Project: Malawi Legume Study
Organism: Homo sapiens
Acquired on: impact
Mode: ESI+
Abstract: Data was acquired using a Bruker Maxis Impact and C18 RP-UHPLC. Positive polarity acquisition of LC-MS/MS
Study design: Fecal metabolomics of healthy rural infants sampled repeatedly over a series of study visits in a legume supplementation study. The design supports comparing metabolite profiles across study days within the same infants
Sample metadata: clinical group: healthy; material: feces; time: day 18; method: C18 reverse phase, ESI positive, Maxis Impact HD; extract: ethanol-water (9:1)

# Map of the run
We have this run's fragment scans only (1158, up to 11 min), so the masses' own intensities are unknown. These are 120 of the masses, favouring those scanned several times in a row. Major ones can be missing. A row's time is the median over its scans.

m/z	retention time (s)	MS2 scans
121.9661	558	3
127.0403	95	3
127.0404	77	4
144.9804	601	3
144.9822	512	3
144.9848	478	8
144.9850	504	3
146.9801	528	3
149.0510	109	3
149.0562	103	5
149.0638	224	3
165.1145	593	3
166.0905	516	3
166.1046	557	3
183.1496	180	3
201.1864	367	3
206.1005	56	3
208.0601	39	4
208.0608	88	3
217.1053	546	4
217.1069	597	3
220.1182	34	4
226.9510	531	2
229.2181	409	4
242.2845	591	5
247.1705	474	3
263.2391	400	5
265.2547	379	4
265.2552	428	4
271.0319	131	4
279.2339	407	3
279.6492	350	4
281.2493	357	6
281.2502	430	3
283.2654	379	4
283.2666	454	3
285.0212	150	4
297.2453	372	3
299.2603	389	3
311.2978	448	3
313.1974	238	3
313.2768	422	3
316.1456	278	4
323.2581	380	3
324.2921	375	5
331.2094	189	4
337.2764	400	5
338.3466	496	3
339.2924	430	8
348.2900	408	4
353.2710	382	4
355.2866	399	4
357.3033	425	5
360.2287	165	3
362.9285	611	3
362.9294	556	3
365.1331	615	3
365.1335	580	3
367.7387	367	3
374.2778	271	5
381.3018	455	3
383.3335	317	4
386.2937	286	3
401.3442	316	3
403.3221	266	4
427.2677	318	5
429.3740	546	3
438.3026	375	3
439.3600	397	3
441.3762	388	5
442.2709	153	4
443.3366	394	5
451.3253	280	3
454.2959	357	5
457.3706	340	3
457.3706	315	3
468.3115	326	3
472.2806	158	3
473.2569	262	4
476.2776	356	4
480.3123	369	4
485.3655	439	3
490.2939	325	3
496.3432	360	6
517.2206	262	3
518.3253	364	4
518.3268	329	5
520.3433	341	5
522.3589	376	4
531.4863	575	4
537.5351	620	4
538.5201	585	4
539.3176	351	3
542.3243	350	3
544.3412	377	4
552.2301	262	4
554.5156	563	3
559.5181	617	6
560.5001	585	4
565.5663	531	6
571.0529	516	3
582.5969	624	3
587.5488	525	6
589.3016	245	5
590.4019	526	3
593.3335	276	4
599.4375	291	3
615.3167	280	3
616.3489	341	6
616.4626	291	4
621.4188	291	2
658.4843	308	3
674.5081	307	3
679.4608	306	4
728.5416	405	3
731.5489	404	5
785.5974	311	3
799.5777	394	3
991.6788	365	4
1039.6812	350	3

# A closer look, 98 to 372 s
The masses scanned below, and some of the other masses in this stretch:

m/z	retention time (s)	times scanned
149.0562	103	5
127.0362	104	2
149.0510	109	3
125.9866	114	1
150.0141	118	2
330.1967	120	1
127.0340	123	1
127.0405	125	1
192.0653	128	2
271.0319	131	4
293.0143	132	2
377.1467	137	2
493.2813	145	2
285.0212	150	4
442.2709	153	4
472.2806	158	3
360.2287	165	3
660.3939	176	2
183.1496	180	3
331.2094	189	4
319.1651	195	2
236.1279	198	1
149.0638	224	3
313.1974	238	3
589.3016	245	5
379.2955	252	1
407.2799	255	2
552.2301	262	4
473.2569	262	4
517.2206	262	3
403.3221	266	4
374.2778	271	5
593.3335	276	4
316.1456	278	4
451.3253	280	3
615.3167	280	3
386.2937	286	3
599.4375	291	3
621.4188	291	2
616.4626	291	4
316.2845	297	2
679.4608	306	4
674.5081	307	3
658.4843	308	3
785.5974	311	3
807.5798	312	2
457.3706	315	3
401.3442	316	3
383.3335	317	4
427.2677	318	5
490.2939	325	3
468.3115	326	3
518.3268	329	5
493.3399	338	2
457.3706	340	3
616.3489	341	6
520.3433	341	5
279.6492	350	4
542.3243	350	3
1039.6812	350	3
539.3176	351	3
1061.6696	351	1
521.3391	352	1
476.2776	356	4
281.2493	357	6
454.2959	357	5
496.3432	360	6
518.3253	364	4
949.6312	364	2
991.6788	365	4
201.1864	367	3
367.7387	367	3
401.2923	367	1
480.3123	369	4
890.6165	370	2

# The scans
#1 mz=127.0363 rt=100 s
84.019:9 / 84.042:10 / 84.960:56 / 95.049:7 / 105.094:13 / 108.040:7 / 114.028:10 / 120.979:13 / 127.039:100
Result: Likely inorganic or metal-containing ion. A better scan would help confirm this.

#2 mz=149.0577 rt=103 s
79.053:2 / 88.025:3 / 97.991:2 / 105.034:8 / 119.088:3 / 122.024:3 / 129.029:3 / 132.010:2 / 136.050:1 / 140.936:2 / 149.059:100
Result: Best ion formula, uncertain: C7H10NaO2+. A better scan would help confirm this.

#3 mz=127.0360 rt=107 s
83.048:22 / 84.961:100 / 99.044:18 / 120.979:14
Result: Likely inorganic or metal-containing ion. A better scan would help confirm this.

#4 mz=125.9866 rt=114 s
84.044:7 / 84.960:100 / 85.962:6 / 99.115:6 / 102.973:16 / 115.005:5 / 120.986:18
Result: Likely calcium adduct ion: CaC3H4NO2+.

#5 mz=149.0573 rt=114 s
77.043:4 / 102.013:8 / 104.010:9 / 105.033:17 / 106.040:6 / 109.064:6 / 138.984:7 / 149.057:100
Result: Best ion formula, uncertain: C7H10NaO2+. A better scan would help confirm this.

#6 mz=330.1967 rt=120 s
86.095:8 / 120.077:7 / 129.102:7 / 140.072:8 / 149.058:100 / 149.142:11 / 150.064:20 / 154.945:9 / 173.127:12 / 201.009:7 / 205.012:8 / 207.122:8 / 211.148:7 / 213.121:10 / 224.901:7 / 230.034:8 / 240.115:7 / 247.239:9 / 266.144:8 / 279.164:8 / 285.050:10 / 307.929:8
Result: Fragments with one fitting formula: 149.142 C5H17N4O+, 86.095 C5H12N+. Formula: undetermined. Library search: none.

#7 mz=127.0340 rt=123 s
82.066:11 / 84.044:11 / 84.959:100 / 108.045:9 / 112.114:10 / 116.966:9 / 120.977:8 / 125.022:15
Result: Likely inorganic or metal-containing ion. A better scan would help confirm this.

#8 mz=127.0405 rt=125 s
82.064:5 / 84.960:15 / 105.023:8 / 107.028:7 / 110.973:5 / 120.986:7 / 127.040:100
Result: Best ion formula, uncertain: C6H7O3+. A better scan would help confirm this.

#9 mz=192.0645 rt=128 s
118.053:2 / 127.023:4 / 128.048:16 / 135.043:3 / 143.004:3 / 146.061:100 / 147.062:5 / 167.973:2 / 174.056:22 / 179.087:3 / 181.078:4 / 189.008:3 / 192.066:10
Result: [M+H]+ of C10H9NO3, probably (2-oxo-2,3-dihydro-1H-indol-3-yl)acetic acid, O=C(O)CC1C(O)=Nc2ccccc21. Class: Indoles and derivatives.
Peak assignments: 146.061 = C9H8NO+; 174.056 = C10H8NO2+; 192.066 = C10H10NO3+ (precursor)
Structure candidates for C10H9NO3 [M+H]+, most likely first: (2-oxo-2,3-dihydro-1H-indol-3-yl)acetic acid, O=C(O)CC1C(O)=Nc2ccccc21: 0.77; 4-hydroxy-1,2-dihydroquinoline-2-carboxylic acid, O=C(O)C1C=C(O)c2ccccc2N1: 0.03; something else: 0.20

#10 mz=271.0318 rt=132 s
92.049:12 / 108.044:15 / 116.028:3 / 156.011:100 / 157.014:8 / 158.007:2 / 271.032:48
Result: Putatively sulfamethizole (C9H10N4O2S2, [M+H]+): Cc1nnc(NS(=O)(=O)c2ccc(N)cc2)s1.
Peak assignments: 92.049 = C6H6N+ (piece *c1ccc(N)cc1); 108.044 = C6H6NO+; 116.028 = C3H6N3S+; 156.011 = C6H6NO2S+ (piece *S(=O)(=O)c1ccc(N)cc1); 271.032 = C9H11N4O2S2+ (precursor)

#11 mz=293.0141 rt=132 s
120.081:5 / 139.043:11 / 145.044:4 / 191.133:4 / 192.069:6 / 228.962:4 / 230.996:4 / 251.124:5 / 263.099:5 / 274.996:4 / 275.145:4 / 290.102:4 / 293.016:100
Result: Appears at about the same time as scan 10, and together they fit one molecule, C9H10N4O2S2, as [M+H]+ there and [M+Na]+ here. That would make the ion C9H10N4NaO2S2+.

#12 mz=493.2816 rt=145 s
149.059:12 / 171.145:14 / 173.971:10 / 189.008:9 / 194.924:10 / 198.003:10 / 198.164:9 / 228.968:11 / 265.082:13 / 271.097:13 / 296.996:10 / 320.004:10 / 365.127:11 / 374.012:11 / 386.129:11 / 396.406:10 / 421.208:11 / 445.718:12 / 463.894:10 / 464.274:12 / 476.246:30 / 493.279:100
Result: Best ion formula, uncertain: C28H37N4O4+. A better scan would help confirm this.

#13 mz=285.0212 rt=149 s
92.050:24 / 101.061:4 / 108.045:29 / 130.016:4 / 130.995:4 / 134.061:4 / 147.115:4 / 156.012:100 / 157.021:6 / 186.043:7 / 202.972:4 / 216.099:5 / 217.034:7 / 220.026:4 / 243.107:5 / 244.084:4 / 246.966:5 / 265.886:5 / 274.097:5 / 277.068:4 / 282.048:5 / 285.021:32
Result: [M+H]+ of C10H9ClN4O2S, probably Sulfachloropyridazine, Nc1ccc(S(=O)(=O)Nc2ccc(Cl)nn2)cc1. Class: Benzene and substituted derivatives.
Peak assignments: 92.050 = C6H6N+ (piece *c1ccc(N)cc1); 108.045 = C6H6NO+; 130.016 = C4H5ClN3+ (piece *Nc1ccc(Cl)nn1); 134.061 = C8H8NO+; 156.012 = C6H6NO2S+ (piece *S(=O)(=O)c1ccc(N)cc1); 186.043 = C7H9ClN3O+; 220.026 = C10H7ClN3O+; 285.021 = C10H10ClN4O2S+ (precursor)
Structure candidates for C10H9ClN4O2S [M+H]+, most likely first: Sulfachloropyridazine, Nc1ccc(S(=O)(=O)Nc2ccc(Cl)nn2)cc1: 0.85; Sulfaclozine, Nc1ccc(S(=O)(=O)Nc2cncc(Cl)n2)cc1: 0.04; something else: 0.11

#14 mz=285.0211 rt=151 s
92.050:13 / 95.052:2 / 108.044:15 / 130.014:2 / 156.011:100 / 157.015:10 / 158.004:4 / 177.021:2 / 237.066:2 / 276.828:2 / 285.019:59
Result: [M+H]+ of C10H9ClN4O2S, probably Sulfachloropyridazine, Nc1ccc(S(=O)(=O)Nc2ccc(Cl)nn2)cc1. Class: Benzene and substituted derivatives.
Peak assignments: 92.050 = C6H6N+ (piece *c1ccc(N)cc1); 108.044 = C6H6NO+; 156.011 = C6H6NO2S+ (piece *S(=O)(=O)c1ccc(N)cc1); 285.019 = C10H10ClN4O2S+ (precursor)
Structure candidates for C10H9ClN4O2S [M+H]+, most likely first: Sulfachloropyridazine, Nc1ccc(S(=O)(=O)Nc2ccc(Cl)nn2)cc1: 0.89; Sulfaclozine, Nc1ccc(S(=O)(=O)Nc2cncc(Cl)n2)cc1: 0.04; something else: 0.07

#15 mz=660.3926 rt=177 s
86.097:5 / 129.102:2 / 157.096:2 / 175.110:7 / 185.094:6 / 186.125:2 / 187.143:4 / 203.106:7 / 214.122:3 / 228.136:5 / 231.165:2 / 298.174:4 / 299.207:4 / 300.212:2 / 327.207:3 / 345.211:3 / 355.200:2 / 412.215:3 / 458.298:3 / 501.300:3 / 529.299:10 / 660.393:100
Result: Fragments with one fitting formula: 86.097 C5H12N+. Formula: undetermined. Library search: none.

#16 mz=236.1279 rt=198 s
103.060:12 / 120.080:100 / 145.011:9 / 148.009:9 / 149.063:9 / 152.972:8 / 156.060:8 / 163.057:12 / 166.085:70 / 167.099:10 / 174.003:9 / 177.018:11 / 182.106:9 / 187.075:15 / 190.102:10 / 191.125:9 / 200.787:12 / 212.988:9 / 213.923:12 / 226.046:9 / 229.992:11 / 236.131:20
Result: Best ion formula, uncertain: C13H18NO3+. Class: Carboxylic acids and derivatives.
Peak assignments: 120.080 = C8H10N+; 166.085 = C9H12NO2+; 187.075 = C12H11O2+; 236.131 = C13H18NO3+ (precursor)
Structure candidates for C13H17NO3 [M+H]+, most likely first: Phe-C4:0, CCCC(=O)NC(Cc1ccccc1)C(=O)O: 0.37; 2-(2-methylpropanoylamino)-3-phenylpropanoic acid, CC(C)C(=O)NC(Cc1ccccc1)C(=O)O: 0.06; something else: 0.57

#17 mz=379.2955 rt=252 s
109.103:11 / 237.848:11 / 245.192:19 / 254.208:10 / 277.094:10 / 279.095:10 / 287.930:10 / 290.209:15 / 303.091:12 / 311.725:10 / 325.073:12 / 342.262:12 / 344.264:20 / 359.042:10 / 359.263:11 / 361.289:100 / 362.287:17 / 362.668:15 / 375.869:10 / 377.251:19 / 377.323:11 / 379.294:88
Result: Best ion formula, uncertain: C22H39N2O3+. A better scan would help confirm this.

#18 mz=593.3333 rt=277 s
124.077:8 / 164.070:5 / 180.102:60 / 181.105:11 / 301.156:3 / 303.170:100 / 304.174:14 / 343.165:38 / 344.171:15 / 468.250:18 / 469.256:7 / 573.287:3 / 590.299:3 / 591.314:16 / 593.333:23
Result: Likely formula C33H44N4O6 ([M+H]+, ion C33H45N4O6+).
Peak assignments: 124.077 = C7H10NO+; 164.070 = C9H10NO2+; 180.102 = C10H14NO2+; 593.333 = C33H45N4O6+ (precursor)
Structure candidates for C33H44N4O6 [M+H]+, most likely first: Urobilinogen, CCC1=C(C)C(Cc2[nH]c(Cc3[nH]c(CC4NC(=O)C(C)=C4CC)c(C)c3CCC(=O)O)c(CCC(=O)O)c2C)NC1=O: 0.47; CCC1=C(C)C(Cc2[nH]c(Cc3[nH]c(CC4NC(=O)C(CC)=C4C)c(C)c3CCC(=O)O)c(CCC(=O)O)c2C)NC1=O: 0.14; something else: 0.39

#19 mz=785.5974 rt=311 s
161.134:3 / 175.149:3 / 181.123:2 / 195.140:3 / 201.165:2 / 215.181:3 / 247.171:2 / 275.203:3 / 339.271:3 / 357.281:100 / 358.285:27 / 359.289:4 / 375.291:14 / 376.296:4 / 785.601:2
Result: Ion formula C48H81O8+; adduct and structure open. Class: Steroids and steroid derivatives.
Peak assignments: 357.281 = C24H37O2+; 375.291 = C24H39O3+; 785.601 = C48H81O8+ (precursor)

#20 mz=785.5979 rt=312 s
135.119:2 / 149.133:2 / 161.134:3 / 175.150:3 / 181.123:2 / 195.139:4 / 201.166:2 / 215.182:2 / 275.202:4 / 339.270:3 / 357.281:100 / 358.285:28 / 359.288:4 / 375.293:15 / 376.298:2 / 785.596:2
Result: Ion formula C48H81O8+; adduct and structure open.
Peak assignments: 357.281 = C24H37O2+; 375.293 = C24H39O3+; 785.596 = C48H81O8+ (precursor)

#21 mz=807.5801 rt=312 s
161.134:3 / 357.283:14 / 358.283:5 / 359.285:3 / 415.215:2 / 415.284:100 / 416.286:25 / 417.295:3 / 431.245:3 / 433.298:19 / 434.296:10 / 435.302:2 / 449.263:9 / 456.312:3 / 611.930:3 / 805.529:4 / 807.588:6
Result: Ion formula C48H80NaO8+; adduct and structure open.
Peak assignments: 357.283 = C24H37O2+; 449.263 = C27H38NaO4+; 807.588 = C48H80NaO8+ (precursor)

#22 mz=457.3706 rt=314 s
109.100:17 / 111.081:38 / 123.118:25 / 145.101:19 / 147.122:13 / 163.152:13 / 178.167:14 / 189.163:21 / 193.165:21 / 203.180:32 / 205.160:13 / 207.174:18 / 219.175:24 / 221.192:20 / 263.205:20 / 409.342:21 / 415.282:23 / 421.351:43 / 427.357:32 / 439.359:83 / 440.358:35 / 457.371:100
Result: Ion formula C30H49O3+; adduct and structure open.
Peak assignments: 109.100 = C8H13+; 111.081 = C7H11O+; 123.118 = C9H15+; 145.101 = C11H13+; 189.163 = C14H21+; 203.180 = C15H23+; 205.160 = C14H21O+; 207.174 = C14H23O+; 219.175 = C15H23O+; 221.192 = C15H25O+; 263.205 = C17H27O2+; 421.351 = C30H45O+; 427.357 = C29H47O2+; 439.359 = C30H47O2+; 457.371 = C30H49O3+ (precursor)

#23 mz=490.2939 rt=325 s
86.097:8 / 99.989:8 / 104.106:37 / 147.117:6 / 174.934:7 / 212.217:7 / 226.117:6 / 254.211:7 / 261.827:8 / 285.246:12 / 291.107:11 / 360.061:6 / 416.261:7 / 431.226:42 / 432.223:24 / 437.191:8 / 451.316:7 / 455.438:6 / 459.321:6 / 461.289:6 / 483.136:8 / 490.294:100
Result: Ion formula C22H46NNaO7P+; adduct and structure open.

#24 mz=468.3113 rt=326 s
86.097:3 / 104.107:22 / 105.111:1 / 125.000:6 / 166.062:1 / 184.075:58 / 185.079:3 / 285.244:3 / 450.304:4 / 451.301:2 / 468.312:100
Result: lysophosphatidylcholine; LPC 14:0; C22H46NO7P; [M+H]+.
Peak assignments: 86.097 = C5H12N+; 104.107 = C5H14NO+; 125.000 = C2H6O4P+; 285.244 = C17H33O3+; 450.304 = C22H45NO6P+; 468.312 = C22H47NO7P+ (precursor)

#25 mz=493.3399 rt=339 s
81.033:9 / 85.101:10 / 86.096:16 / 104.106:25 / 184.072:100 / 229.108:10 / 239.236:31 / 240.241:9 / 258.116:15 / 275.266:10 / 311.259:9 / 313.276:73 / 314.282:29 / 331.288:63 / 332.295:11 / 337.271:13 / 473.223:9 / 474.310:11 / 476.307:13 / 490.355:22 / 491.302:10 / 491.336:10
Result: Mass differences fit C6H10O5 to 331.288, C6H12O6 to 313.276. Fragments with one fitting formula: 104.106 C5H14NO+, 86.096 C5H12N+, 85.101 C6H13+. Formula: undetermined. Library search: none.

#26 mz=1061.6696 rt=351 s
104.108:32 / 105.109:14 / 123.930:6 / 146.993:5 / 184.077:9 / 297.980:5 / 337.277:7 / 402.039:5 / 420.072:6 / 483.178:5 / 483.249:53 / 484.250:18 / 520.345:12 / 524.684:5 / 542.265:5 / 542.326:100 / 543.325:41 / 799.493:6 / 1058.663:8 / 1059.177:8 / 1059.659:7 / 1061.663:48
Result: Best ion formula, uncertain: C52H100N2NaO14P2+. Much of the strong signal is not assigned to this ion.

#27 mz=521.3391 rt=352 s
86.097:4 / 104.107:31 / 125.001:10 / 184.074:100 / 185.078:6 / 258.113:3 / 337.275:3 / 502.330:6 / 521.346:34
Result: Best ion formula, uncertain: C25H50N2O7P+. Another ion of the same compound would help confirm this.
Peak assignments: 104.107 = C5H14NO+

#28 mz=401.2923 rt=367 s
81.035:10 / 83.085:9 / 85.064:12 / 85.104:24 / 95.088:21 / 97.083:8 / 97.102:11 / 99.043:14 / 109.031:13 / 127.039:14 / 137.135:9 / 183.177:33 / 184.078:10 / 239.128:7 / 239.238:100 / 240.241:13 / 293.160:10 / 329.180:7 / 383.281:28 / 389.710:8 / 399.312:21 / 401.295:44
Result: Best ion formula, uncertain: C22H41O6+.
Peak assignments: 81.035 = C5H5O+; 83.085 = C6H11+; 85.064 = C5H9O+; 95.088 = C7H11+; 97.102 = C7H13+; 99.043 = C5H7O2+; 109.031 = C6H5O2+; 127.039 = C6H7O3+; 137.135 = C10H17+; 183.177 = C12H23O+; 239.238 = C16H31O+; 383.281 = C22H39O5+; 401.295 = C22H41O6+ (precursor)

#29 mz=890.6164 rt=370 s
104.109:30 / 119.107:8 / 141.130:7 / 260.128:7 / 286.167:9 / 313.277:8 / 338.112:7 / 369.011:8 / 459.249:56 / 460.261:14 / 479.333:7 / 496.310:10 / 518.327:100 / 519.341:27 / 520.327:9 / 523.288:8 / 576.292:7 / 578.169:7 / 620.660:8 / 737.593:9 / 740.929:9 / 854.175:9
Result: Fragments with one fitting formula: 141.130 C9H17O+, 119.107 C6H15O2+, 104.109 C5H14NO+. Formula: undetermined. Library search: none.

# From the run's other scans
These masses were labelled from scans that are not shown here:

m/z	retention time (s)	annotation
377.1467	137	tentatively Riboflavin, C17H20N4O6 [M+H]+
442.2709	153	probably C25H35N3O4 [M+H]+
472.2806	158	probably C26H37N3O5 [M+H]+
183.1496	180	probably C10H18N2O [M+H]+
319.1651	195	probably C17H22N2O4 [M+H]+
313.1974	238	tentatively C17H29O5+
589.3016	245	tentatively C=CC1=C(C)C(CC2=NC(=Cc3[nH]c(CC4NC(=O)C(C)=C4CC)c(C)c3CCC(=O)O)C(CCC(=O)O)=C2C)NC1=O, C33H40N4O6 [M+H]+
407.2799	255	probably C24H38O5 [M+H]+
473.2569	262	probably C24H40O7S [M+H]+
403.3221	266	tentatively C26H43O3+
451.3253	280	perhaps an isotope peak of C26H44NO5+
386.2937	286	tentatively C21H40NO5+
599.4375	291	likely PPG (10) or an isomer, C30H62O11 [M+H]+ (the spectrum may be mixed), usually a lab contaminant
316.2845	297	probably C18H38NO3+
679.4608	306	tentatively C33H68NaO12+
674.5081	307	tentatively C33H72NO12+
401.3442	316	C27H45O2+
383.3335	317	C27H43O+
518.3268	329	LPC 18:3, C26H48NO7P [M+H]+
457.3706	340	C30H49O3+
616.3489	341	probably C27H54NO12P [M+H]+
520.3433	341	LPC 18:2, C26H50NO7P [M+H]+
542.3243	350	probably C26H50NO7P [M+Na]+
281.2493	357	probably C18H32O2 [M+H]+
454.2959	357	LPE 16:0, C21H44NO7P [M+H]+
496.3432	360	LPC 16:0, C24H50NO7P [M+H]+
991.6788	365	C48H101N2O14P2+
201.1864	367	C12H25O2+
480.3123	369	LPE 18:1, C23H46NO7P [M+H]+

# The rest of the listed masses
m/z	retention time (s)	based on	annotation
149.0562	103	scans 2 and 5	tentatively C7H10NaO2+
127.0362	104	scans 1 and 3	probably an inorganic or metal-containing ion
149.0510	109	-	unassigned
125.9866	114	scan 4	probably a calcium adduct ion
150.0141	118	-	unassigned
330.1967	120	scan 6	unassigned
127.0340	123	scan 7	probably an inorganic or metal-containing ion
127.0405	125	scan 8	tentatively C6H7O3+
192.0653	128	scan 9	likely (2-oxo-2,3-dihydro-1H-indol-3-yl)acetic acid, C10H9NO3 [M+H]+
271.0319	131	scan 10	putatively sulfamethizole, C9H10N4O2S2 [M+H]+, often an added standard
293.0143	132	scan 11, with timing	probably [M+Na]+ of the molecule that gives 271.0319 (putatively sulfamethizole), often an added standard
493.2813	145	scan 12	tentatively C28H37N4O4+
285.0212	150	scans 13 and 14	likely Sulfachloropyridazine, C10H9ClN4O2S [M+H]+, often an added standard
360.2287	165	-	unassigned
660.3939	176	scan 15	unassigned
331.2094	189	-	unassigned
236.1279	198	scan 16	tentatively C13H18NO3+
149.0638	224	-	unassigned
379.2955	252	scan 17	tentatively C22H39N2O3+
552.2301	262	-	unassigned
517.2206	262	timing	probably [M+2Na-H]+ of the molecule that gives 473.2569 (C24H40O7S)
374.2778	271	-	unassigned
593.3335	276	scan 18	probably C33H44N4O6 [M+H]+
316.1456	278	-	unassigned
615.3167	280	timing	probably [M+Na]+ of the molecule that gives 593.3335 (C33H44N4O6)
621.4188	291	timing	probably [M+Na]+ of the molecule that gives 599.4375 (likely PPG (10) or an isomer), usually a lab contaminant
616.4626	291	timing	probably [M+NH4]+ of the molecule that gives 599.4375 (likely PPG (10) or an isomer), usually a lab contaminant
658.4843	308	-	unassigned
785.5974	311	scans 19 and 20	C48H81O8+
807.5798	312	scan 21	C48H80NaO8+
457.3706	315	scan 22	C30H49O3+
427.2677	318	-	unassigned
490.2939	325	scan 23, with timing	probably [M+Na]+ of the molecule that gives 468.3115 (LPC 14:0)
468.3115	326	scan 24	LPC 14:0, C22H46NO7P [M+H]+
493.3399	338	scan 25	unassigned
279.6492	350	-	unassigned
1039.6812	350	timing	probably [2M+H]+ of the molecule that gives 542.3243 (C26H50NO7P)
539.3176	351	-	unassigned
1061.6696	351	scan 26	tentatively C52H100N2NaO14P2+ (the spectrum may be mixed)
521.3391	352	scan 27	tentatively C25H50N2O7P+
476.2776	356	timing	probably [M+Na]+ of the molecule that gives 454.2959 (LPE 16:0)
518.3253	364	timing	probably [M+Na]+ of the molecule that gives 496.3432 (LPC 16:0)
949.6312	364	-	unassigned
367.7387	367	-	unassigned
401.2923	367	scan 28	tentatively C22H41O6+
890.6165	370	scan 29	unassigned

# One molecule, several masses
- At 131 s, 2 masses probably come from one molecule, putatively sulfamethizole (C9H10N4O2S2), often an added standard: 271.0319 [M+H]+ and 293.0143 [M+Na]+.
- At 262 s, 2 masses probably come from one molecule, C24H40O7S: 473.2569 [M+H]+ and 517.2206 [M+2Na-H]+.
- At 276 s, 2 masses probably come from one molecule, C33H44N4O6: 593.3335 [M+H]+ and 615.3167 [M+Na]+.
- At 291 s, 3 masses probably come from one molecule, likely PPG (10) or an isomer (C30H62O11), usually a lab contaminant: 599.4375 [M+H]+, 621.4188 [M+Na]+ and 616.4626 [M+NH4]+.
- At 326 s, 2 masses probably come from one molecule, LPC 14:0 (C22H46NO7P): 468.3115 [M+H]+ and 490.2939 [M+Na]+.
- At 350 s, 2 masses probably come from one molecule, C26H50NO7P: 542.3243 [M+Na]+ and 1039.6812 [2M+H]+.
- At 357 s, 2 masses probably come from one molecule, LPE 16:0 (C21H44NO7P): 454.2959 [M+H]+ and 476.2776 [M+Na]+.
- At 360 s, 2 masses probably come from one molecule, LPC 16:0 (C24H50NO7P): 496.3432 [M+H]+ and 518.3253 [M+Na]+.